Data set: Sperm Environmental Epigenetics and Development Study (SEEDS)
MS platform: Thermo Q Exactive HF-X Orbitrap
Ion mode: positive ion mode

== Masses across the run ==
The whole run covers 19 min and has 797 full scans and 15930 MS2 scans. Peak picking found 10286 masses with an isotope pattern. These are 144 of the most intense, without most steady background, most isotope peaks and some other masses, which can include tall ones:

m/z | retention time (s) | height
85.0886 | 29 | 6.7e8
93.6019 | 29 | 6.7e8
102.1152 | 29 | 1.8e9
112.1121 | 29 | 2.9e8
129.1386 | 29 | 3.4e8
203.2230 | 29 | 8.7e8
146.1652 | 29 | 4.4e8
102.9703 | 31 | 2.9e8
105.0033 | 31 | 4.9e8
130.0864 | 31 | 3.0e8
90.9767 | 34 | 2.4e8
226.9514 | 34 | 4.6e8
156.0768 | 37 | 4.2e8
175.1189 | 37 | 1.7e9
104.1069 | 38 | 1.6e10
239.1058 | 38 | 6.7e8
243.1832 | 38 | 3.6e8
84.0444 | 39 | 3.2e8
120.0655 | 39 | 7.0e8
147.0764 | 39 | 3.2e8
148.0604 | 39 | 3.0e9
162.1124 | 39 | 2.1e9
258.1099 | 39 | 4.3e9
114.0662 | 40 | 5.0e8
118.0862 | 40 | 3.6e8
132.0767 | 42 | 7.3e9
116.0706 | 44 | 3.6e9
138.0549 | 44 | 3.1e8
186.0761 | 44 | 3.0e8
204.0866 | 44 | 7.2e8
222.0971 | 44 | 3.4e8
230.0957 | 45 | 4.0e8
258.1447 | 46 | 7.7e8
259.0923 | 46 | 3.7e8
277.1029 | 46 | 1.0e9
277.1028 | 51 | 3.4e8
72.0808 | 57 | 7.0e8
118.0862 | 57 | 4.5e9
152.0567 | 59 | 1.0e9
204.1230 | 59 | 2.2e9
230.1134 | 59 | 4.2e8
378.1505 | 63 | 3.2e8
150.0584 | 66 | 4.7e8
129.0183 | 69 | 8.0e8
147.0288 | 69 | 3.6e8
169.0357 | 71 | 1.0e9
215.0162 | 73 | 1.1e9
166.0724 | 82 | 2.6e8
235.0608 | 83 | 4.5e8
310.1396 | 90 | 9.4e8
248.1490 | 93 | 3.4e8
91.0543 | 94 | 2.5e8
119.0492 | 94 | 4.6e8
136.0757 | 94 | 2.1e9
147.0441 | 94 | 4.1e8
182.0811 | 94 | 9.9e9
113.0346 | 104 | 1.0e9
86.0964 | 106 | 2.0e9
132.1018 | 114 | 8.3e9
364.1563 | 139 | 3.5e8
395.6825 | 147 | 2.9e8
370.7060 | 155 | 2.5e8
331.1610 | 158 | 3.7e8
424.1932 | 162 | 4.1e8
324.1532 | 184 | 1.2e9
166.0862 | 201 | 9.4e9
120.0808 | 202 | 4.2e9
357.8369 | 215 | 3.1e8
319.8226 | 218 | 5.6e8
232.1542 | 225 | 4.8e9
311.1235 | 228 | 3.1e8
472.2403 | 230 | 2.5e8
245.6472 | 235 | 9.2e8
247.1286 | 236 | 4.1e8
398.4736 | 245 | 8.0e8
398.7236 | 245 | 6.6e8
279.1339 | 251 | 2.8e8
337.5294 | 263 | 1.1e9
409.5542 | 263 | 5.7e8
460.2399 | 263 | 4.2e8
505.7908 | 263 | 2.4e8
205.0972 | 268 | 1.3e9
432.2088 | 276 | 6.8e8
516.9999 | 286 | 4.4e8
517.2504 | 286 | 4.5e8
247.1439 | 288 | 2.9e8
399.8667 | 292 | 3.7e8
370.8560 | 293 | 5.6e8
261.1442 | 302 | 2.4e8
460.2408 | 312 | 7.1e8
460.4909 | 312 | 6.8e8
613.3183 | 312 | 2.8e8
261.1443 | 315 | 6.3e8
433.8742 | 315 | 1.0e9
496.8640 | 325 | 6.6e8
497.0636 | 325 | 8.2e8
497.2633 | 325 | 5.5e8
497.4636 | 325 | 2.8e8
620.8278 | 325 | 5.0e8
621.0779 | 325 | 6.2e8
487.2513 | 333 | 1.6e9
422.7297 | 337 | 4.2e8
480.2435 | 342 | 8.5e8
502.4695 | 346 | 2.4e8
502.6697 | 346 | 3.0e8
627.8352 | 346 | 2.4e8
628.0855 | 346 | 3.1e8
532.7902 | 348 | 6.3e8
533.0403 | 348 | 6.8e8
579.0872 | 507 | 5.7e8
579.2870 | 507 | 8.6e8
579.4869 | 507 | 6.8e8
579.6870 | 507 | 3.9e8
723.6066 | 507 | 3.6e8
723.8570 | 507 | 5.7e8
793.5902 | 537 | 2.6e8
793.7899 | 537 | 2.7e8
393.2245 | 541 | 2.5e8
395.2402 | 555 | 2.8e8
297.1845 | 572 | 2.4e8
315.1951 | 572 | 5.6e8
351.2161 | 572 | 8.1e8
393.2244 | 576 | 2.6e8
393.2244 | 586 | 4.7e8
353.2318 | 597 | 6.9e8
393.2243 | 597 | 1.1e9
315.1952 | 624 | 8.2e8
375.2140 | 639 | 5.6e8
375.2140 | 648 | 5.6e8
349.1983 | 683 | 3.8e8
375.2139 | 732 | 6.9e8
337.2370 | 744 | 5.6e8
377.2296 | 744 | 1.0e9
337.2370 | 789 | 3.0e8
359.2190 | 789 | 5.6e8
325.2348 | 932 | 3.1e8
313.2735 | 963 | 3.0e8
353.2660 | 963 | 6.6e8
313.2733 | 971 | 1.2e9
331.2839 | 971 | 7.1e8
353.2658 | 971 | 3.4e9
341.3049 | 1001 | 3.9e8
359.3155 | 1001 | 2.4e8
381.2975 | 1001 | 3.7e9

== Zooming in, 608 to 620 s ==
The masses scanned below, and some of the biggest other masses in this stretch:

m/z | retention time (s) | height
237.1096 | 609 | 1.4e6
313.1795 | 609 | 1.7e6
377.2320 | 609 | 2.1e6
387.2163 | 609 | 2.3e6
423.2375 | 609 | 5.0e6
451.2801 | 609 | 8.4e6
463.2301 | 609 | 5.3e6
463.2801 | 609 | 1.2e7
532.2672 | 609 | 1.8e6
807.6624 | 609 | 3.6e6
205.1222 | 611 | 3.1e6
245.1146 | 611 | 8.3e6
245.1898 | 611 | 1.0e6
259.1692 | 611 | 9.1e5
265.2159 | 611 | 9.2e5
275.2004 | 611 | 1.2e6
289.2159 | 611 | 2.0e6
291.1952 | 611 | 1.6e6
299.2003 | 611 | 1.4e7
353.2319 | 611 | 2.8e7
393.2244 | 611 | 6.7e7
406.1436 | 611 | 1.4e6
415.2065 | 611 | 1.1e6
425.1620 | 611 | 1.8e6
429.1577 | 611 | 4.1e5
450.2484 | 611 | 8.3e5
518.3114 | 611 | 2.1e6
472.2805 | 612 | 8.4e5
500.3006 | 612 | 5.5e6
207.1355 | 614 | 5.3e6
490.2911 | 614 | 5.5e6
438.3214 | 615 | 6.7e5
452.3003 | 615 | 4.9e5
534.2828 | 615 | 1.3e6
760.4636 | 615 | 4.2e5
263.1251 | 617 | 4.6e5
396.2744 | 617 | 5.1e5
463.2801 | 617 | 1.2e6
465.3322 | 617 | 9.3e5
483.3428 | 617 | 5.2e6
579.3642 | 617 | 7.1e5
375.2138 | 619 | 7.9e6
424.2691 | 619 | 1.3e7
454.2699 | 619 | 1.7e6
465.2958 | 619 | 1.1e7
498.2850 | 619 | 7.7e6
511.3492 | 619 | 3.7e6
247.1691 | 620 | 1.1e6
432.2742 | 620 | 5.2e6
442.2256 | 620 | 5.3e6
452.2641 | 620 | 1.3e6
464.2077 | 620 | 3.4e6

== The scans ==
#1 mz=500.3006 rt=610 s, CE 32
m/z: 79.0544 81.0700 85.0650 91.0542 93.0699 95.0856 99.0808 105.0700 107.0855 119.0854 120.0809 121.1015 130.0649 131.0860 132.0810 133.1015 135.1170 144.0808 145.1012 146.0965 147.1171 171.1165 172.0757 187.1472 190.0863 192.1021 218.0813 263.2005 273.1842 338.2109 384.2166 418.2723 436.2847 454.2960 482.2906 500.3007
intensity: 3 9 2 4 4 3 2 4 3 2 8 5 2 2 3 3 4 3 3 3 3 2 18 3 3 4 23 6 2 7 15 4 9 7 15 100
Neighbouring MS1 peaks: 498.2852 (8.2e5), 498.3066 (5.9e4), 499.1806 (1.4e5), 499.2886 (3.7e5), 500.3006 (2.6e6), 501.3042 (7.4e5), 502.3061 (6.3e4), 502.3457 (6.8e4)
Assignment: Fragments: 482.2906 C29H40NO5+, 218.0813 C12H12NO3+, 172.0757 C11H10NO+. Composition C29H42NO6+; not identified further.

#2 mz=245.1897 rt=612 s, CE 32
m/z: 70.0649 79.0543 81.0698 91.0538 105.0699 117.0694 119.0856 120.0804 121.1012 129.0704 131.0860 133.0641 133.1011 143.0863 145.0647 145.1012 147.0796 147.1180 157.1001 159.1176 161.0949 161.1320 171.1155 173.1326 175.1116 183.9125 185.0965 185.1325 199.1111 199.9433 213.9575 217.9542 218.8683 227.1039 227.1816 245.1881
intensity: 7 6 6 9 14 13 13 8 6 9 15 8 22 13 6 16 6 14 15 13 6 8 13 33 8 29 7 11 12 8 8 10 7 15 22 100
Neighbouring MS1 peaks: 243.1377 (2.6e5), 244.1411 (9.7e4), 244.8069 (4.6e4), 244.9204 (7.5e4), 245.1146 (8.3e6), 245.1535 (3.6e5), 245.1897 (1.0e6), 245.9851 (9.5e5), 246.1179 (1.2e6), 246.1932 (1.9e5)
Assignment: By mass alone: 173.1326 C13H17+, 145.1012 C11H13+, 133.1011 C10H13+, 131.0860 C10H11+, 105.0699 C8H9+. Formula: undetermined. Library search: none. The spectrum may be mixed.

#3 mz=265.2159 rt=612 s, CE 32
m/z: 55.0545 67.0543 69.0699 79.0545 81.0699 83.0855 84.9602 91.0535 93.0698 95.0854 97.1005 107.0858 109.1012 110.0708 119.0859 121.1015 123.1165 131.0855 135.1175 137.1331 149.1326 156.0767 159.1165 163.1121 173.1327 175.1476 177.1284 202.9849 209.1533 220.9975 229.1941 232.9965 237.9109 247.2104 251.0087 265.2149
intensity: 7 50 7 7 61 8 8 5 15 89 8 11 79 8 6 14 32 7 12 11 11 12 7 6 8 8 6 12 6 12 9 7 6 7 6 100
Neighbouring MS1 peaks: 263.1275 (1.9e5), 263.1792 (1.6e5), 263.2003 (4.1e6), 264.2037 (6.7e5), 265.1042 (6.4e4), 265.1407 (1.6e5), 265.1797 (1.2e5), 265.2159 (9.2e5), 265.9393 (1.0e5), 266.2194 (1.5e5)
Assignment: Fragment formulas: 109.1012 C8H13+, 95.0854 C7H11+, 81.0699 C6H9+, 67.0543 C5H7+. Composition C17H29O2+; not identified further.

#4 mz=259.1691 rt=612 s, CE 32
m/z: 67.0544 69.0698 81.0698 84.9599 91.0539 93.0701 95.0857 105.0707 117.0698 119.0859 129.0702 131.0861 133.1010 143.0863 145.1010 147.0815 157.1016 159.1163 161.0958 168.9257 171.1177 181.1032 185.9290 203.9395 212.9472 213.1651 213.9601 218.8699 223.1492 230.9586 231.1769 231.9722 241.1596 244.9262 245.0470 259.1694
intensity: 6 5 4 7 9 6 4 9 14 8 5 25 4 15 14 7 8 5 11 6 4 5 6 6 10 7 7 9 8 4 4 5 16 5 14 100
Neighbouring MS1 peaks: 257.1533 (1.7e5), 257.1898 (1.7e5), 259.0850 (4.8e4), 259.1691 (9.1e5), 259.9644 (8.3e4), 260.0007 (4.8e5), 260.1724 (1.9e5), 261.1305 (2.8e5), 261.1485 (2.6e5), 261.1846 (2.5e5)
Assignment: Assigned ions: 241.1596 C17H21O+, 131.0861 C10H11+. Composition C17H23O2+; not identified further.

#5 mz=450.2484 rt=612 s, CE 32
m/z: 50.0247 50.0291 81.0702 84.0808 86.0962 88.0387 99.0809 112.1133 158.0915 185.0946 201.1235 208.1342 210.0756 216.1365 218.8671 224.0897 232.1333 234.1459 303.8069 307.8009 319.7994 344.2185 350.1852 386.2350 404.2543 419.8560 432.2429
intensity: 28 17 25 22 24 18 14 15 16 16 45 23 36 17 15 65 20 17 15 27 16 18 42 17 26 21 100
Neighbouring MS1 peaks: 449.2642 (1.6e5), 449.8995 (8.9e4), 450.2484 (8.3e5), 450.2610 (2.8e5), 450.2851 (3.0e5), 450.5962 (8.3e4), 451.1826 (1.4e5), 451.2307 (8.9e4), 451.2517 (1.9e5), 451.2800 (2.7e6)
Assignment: By mass alone: 99.0809 C6H11O+, 86.0962 C5H12N+, 84.0808 C5H10N+, 81.0702 C6H9+. Commonly read as 86.0962 (leucine or isoleucine immonium), 84.0808 (lysine or pipecolate immonium), though other structures fit. Formula: undetermined. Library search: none.

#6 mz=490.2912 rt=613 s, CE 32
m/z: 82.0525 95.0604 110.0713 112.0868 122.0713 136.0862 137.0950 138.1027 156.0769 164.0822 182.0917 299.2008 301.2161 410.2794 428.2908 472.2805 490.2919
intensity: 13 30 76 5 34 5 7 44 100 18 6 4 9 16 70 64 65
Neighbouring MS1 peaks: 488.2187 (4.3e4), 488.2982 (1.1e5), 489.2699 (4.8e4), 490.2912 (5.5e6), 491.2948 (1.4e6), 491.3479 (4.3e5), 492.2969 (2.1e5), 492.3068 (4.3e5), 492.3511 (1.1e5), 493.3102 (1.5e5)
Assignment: Assigned product ions: 428.2908 C25H38N3O3+, 156.0769 C6H10N3O2+, 110.0713 C5H8N3+. Composition C26H40N3O6+; not identified further.

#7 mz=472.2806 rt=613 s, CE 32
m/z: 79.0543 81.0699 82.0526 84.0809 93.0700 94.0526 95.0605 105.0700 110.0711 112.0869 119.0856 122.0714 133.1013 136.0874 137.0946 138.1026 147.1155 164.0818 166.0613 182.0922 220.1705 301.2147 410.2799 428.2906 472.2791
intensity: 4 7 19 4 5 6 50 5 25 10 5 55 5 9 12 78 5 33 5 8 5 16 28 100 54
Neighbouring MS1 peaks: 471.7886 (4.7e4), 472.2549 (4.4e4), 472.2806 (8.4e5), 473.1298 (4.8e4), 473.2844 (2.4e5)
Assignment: Composition C26H38N3O5+; not identified further. Another ion of the same compound would help confirm this.

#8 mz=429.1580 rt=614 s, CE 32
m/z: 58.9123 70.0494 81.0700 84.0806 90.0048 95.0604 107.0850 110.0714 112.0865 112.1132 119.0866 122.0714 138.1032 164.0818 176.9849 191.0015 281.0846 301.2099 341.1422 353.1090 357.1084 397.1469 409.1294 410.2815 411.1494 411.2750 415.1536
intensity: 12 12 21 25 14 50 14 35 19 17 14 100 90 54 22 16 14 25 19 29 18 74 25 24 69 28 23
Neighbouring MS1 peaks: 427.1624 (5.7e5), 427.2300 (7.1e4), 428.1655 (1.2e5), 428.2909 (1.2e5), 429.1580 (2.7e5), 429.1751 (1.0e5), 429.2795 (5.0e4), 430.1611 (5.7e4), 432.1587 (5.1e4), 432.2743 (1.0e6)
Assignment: Formula C19H18F2N8O2 ([M+H]+), rings plus double bonds: 14. No structure assigned.

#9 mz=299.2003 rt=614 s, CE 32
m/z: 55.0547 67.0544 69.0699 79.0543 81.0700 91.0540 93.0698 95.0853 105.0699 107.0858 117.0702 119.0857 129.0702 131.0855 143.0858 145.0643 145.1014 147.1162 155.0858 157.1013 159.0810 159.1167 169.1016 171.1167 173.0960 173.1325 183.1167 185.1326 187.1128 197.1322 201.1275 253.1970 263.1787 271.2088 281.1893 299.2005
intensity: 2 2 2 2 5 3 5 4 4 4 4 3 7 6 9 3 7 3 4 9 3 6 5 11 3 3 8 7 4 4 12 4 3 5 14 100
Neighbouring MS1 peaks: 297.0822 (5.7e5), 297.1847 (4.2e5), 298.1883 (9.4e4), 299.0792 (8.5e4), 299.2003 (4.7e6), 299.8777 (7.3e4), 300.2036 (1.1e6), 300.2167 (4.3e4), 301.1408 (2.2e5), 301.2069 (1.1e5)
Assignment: Fragment formulas: 281.1893 C20H25O+, 201.1275 C14H17O+, 183.1167 C14H15+, 171.1167 C13H15+, 157.1013 C12H13+, 143.0858 C11H11+. Composition C20H27O2+; not identified further.

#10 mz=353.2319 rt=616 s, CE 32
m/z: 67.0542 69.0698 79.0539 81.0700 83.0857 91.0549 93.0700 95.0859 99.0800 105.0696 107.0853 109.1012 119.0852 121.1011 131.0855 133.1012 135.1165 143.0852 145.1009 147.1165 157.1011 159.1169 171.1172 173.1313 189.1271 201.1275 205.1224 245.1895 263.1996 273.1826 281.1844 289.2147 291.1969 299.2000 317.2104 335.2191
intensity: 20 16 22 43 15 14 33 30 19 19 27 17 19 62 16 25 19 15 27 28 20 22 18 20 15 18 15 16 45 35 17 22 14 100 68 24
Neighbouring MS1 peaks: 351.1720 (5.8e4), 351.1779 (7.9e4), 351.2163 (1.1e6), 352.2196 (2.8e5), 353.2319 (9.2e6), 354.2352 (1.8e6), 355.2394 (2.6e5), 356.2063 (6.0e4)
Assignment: Assigned ions: 317.2104 C20H29O3+, 299.2000 C20H27O2+, 121.1011 C9H13+, 95.0859 C7H11+, 93.0700 C7H9+, 81.0700 C6H9+. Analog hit: 16,16-dimethyl Prostaglandin E1 | CCCCC(C)(C)C(O)C=CC1C(O)CC(=O)C1CCCCCCC(=O)O | [M+H]+ | delta -30.0470 | -C2H6. (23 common, 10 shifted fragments) Ion C20H33O5+, neutral C20H32O5. The scaffold is a hypothesis.

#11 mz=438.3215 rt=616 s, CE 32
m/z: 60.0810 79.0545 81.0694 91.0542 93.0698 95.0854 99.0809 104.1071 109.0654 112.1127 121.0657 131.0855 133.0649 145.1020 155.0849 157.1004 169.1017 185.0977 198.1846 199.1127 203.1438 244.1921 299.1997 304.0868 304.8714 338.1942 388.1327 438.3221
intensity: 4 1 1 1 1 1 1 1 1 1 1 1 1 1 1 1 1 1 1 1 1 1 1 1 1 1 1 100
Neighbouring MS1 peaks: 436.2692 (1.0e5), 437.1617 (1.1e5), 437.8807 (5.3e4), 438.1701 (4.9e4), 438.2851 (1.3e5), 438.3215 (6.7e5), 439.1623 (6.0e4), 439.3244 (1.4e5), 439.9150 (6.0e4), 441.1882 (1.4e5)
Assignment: Fragments: 104.1071 C5H14NO+, 60.0810 C3H10N+. Ion formula probably C25H44NO5+.

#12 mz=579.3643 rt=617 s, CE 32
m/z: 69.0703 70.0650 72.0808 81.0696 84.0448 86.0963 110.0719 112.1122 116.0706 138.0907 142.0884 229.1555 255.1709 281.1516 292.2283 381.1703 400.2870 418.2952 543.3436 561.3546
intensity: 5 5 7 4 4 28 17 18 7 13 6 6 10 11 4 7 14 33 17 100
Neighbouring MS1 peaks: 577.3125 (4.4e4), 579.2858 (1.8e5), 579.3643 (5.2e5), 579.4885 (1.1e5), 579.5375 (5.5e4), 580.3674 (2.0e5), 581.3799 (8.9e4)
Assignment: Mass differences fit H2O to 561.3546, 2 H2O to 543.3436. By mass alone: 116.0706 C5H10NO2+, 112.1122 C7H14N+, 86.0963 C5H12N+, 72.0808 C4H10N+, 69.0703 C5H9+. Commonly read as 86.0963 (leucine or isoleucine immonium), though other structures fit. Formula: undetermined. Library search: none.

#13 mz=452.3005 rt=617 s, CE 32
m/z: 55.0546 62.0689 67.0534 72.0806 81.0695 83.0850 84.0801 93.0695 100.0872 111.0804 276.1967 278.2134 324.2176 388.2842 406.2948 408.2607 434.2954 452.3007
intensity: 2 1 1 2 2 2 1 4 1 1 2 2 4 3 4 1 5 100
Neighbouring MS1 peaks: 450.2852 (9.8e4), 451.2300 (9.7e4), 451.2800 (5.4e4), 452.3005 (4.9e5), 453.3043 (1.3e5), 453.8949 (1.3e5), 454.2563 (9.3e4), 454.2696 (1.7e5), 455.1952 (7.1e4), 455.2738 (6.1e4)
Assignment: Mass differences fit CH2O2 to 406.2948, CH2O2 + H2O to 388.2842. Peaks explained: 406.2948 C24H40NO4+, 388.2842 C24H38NO3+, 324.2176 C18H30NO4+, 276.1967 C17H26NO2+, 93.0695 C7H9+, 83.0850 C6H11+. Composition C25H42NO6+; not identified further.

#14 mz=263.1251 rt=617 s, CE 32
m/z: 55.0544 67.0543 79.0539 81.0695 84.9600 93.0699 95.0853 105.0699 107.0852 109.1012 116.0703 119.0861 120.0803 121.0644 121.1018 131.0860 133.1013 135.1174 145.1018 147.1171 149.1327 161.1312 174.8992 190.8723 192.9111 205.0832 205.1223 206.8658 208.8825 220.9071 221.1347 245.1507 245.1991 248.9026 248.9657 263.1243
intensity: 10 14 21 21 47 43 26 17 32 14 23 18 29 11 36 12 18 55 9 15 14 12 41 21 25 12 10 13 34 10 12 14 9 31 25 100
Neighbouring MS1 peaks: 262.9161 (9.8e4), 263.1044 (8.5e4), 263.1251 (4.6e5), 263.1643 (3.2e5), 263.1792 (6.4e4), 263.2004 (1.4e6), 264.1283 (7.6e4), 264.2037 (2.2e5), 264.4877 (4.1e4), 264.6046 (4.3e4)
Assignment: Reads as inorganic or metal-containing ion. This scan alone may not settle the call. The spectrum may be mixed.

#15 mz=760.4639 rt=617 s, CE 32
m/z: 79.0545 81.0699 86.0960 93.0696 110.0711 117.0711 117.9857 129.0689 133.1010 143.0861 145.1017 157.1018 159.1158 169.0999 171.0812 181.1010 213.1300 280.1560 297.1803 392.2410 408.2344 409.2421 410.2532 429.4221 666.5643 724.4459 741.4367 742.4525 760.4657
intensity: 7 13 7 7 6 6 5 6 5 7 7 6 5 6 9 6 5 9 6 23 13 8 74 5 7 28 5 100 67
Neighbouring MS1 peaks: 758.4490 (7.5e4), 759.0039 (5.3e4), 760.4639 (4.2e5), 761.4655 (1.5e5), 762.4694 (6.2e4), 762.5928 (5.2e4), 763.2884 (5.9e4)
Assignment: Mass differences fit H2O to 742.4525. By mass alone: 145.1017 C11H13+, 143.0861 C11H11+, 86.0960 C5H12N+, 81.0699 C6H9+, 79.0545 C6H7+. Formula: undetermined. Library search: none.

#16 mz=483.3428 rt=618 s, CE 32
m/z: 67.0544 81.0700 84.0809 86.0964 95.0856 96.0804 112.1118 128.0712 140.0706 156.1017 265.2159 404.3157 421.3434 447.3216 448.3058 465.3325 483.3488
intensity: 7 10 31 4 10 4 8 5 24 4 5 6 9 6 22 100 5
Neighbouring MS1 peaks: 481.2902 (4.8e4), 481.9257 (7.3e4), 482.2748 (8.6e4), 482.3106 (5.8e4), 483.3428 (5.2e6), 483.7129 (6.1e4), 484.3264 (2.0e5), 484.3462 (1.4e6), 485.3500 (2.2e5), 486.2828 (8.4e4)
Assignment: Peaks explained: 465.3325 C26H45N2O5+, 448.3058 C26H42NO5+, 140.0706 C7H10NO2+, 95.0856 C7H11+, 84.0809 C5H10N+, 81.0700 C6H9+. Composition C26H47N2O6+; not identified further.

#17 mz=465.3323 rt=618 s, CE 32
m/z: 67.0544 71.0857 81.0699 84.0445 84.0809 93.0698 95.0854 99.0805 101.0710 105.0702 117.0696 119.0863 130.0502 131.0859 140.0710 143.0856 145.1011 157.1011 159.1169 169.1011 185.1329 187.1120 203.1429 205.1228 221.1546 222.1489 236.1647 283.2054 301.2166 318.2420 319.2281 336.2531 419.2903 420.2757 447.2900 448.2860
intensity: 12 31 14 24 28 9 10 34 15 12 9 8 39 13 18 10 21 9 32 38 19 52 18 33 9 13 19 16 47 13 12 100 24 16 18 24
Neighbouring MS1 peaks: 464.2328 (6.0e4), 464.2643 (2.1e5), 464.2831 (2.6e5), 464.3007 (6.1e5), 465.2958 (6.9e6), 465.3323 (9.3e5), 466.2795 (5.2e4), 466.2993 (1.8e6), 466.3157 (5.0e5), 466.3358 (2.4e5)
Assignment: Appears at about the same time as scan 16, whose fragments include this mass, so it may be a piece broken off in the ion source. Without that clue: Composition C26H45N2O5+; not identified further. Another ion of the same compound would help confirm this.

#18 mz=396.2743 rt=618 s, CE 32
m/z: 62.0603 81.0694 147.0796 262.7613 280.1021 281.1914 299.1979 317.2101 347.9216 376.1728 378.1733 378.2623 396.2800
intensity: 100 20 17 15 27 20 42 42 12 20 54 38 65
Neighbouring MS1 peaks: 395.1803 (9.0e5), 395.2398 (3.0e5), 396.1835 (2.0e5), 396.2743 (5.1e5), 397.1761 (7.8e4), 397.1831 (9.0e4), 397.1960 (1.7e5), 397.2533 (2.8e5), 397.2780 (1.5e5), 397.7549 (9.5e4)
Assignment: Assigned product ions: 147.0796 C10H11O+, 81.0694 C6H9+, 62.0603 C2H8NO+. Composition C22H38NO5+; not identified further.

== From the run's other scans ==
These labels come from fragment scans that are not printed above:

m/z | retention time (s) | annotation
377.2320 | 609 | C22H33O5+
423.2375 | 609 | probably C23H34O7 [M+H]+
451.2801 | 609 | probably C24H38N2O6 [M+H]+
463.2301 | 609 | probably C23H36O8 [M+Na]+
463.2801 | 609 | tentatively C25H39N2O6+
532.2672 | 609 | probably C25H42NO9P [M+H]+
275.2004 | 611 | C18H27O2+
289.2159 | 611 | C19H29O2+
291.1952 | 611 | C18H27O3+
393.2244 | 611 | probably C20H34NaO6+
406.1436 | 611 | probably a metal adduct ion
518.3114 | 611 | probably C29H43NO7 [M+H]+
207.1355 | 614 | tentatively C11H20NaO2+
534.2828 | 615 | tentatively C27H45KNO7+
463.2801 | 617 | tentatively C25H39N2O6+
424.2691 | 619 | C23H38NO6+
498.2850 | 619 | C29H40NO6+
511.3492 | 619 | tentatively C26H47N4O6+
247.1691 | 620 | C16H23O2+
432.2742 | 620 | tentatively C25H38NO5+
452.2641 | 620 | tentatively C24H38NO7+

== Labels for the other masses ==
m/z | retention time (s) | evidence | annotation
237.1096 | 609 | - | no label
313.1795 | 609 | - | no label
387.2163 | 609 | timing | probably [M+H-2H2O]+ of the molecule that gives 423.2375 (C23H34O7)
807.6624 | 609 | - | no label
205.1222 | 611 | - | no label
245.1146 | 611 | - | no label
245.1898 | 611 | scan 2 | no label
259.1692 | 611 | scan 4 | C17H23O2+
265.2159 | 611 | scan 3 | C17H29O2+
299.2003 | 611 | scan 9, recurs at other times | C20H27O2+ (perhaps background, or a peak's tail)
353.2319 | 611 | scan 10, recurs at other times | probably C20H32O5 [M+H]+ (perhaps background, or a peak's tail)
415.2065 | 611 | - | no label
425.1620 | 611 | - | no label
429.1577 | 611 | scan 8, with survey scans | probably an isotope peak of 427.1623, and not the ion that its scan alone suggests
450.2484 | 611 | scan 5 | no label
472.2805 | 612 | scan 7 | probably C26H38N3O5+
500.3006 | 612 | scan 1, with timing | probably [M+H-H2O]+ of the molecule that gives 518.3114 (C29H43NO7)
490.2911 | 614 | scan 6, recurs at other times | C26H40N3O6+ (perhaps background, or a peak's tail)
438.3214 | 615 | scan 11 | tentatively C25H44NO5+
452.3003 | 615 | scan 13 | C25H42NO6+
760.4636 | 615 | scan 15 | no label
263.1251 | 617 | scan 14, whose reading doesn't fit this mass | no label
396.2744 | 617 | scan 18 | probably C22H38NO5+
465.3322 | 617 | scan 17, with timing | C26H45N2O5+, probably an in-source fragment of the molecule that gives 483.3428 (C26H47N2O6+)
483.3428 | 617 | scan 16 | C26H47N2O6+
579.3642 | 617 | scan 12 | no label
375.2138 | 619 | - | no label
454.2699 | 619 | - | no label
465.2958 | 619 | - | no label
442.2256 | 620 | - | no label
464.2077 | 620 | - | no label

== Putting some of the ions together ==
- At 609 s, 2 masses probably come from one molecule, C23H34O7: 423.2375 [M+H]+ and 387.2163 [M+H-2H2O]+.
- At 611 s, 2 masses probably come from one molecule, C29H43NO7: 518.3114 [M+H]+ and 500.3006 [M+H-H2O]+.